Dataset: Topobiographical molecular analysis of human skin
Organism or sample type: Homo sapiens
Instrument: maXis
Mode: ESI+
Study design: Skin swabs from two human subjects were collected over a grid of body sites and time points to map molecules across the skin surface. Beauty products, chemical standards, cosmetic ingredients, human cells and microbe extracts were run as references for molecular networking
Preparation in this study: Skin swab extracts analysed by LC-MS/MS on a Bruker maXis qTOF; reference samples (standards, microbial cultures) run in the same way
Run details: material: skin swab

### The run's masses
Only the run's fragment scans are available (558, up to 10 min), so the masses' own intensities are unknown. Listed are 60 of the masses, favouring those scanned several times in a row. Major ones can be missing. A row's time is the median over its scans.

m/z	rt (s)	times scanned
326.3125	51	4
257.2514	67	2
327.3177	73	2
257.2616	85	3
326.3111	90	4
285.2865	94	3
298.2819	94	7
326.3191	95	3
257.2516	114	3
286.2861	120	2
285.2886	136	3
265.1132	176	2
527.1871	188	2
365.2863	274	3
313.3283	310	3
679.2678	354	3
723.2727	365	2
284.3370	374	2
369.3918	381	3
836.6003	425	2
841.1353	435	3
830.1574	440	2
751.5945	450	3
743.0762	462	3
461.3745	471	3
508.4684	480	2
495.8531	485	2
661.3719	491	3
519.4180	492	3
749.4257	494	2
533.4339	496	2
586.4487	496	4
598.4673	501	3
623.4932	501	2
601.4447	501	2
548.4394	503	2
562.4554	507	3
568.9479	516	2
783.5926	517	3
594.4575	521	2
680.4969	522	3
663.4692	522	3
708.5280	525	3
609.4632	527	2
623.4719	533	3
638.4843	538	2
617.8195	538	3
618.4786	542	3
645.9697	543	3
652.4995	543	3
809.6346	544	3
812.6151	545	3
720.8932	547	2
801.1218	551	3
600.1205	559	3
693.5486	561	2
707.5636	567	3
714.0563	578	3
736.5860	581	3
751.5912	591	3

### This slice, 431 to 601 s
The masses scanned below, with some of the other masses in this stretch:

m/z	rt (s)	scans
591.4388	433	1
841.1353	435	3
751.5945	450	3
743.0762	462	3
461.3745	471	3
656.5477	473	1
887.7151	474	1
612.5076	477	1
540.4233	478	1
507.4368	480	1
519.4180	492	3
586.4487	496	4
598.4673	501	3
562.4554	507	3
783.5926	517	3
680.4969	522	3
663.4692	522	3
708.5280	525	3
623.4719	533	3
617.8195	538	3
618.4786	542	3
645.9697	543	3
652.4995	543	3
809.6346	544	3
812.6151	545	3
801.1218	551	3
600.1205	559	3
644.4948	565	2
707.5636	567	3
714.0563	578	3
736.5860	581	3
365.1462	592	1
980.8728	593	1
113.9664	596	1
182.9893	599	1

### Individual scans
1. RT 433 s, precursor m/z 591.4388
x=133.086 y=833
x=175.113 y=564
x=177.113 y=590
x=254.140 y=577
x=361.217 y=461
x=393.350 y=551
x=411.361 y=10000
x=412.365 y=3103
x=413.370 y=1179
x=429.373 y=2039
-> Ion formula probably C34H59N2O6+. (p = 0.58).
Possible structures for C34H55NO6 [M+NH4]+ (probability): CC1(C)CCC2(C(=O)OCCCCO[N+](=O)[O-])CCC3(C)C(=CCC4C5(C)CCC(O)C(C)(C)C5CCC43C)C2C1, p=28%; CC1CCC2(C(=O)OCCCCO[N+](=O)[O-])CCC3(C)C(=CCC4C5(C)CCC(O)C(C)(C)C5CCC43C)C2C1C, p=10%; none of these, p=62%
Annotated peaks: 175.113: C12H15O+; 393.350: C29H45+; 411.361: C29H47O+; 429.373: C29H49O2+

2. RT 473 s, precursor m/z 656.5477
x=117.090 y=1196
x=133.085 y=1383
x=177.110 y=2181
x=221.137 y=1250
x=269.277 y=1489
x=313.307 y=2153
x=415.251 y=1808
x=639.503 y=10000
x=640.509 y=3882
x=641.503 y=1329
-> Ion formula probably C38H74NO7+.

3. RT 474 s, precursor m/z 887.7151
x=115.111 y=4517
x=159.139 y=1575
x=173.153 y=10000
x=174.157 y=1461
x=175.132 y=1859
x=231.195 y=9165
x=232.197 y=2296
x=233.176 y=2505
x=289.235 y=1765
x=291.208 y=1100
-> Ion formula probably C58H95O6+. Another ion of the same compound would help confirm this. (p = 0.52).
Annotated peaks: 115.111: C7H15O+; 175.132: C9H19O3+; 231.195: C13H27O3+; 289.235: C16H33O4+; 291.208: C22H27+

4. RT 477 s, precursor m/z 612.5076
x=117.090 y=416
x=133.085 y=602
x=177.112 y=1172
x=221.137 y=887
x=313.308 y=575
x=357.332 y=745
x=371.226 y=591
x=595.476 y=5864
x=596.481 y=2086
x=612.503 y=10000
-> [M+NH4]+ of C32H66O9; a weak lead is CCCCCCCCCCCCCCCCOCCOCCOCCOCCOCCOCCOCCOCCO or something close to it. (p = 0.54). Likely class: Organooxygen compounds.
Annotated peaks: 117.090: C6H13O2+; 313.308: C20H41O2+; 371.226: C16H35O9+; 595.476: C32H67O9+ (NH3 lost); 612.503: C32H70NO9+ (precursor)

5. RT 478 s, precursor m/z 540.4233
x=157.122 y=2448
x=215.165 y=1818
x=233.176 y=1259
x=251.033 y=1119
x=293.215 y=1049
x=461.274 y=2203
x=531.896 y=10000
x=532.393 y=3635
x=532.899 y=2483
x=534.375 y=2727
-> Ion formula probably C29H59NNaO6+. Another ion of the same compound would help confirm this. Some main peaks are unassigned, so the spectrum may be mixed.

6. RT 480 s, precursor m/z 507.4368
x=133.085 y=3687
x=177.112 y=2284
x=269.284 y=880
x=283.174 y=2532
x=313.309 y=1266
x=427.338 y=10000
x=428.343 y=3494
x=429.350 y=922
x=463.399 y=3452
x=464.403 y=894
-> Ion formula probably C27H59N2O6+. Another ion of the same compound would help confirm this. (p = 0.55).
Annotated peaks: 269.284: C18H37O+; 313.309: C20H41O2+; 429.350: C25H49O5+; 463.399: C26H55O6+ (CH4N2 lost)

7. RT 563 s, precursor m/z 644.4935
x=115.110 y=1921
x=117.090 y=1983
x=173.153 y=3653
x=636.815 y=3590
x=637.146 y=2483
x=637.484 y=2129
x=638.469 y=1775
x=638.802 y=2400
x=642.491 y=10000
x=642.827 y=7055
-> Ion formula probably C32H70NO11+.

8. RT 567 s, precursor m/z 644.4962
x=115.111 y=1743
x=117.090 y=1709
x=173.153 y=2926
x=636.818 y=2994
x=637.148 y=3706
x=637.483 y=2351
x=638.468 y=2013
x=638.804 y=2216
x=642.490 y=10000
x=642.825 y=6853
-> Ion formula probably C32H70NO11+.

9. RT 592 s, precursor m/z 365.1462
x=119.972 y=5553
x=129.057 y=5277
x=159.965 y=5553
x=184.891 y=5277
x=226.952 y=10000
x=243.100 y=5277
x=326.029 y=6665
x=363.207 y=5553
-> Ion formula probably C19H22N2NaO4+. Another ion of the same compound would help confirm this.

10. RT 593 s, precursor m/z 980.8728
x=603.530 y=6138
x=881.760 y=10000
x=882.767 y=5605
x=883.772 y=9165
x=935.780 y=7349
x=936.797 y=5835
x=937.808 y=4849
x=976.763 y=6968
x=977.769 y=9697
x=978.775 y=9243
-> Ion formula probably C63H114NO6+. (p = 0.74).
Annotated peaks: 603.530: C39H71O4+; 882.767: C60H100NO3+; 883.772: C57H103O6+ (C6H11N lost); 936.797: C60H106NO6+ (C3H8 lost); 937.808: C61H109O6+ (C2H5N lost)

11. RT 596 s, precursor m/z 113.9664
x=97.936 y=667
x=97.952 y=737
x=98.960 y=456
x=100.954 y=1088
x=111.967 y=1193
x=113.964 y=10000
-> Reads as inorganic or metal-containing ion. A better scan would help confirm this. (p = 0.68)

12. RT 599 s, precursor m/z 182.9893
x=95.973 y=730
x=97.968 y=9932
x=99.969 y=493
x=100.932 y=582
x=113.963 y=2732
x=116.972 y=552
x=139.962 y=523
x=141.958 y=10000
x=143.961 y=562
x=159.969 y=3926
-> Reads as inorganic or metal-containing ion. (p = 0.80)

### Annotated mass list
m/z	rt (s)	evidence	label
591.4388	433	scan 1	tentatively C34H59N2O6+
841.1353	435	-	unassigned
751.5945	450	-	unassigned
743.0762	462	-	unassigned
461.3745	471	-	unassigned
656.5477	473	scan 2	tentatively C38H74NO7+
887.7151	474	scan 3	tentatively C58H95O6+
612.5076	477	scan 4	tentatively CCCCCCCCCCCCCCCCOCCOCCOCCOCCOCCOCCOCCOCCO or an isomer, C32H66O9 [M+NH4]+, usually a lab contaminant
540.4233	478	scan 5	tentatively C29H59NNaO6+ (the spectrum may be mixed)
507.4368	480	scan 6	tentatively C27H59N2O6+
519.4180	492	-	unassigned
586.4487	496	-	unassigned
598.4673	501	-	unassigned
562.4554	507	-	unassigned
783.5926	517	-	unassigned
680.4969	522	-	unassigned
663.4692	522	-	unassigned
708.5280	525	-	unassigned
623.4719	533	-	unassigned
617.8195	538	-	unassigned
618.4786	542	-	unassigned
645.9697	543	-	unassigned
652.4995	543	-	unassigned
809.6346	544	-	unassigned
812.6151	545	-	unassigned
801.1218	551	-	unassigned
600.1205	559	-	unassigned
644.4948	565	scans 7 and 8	tentatively C32H70NO11+
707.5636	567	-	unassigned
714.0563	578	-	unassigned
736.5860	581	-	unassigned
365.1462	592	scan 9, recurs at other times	tentatively C19H22N2NaO4+ (perhaps background, or a peak's tail)
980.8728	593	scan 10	tentatively C63H114NO6+
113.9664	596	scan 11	probably an inorganic or metal-containing ion
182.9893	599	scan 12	probably an inorganic or metal-containing ion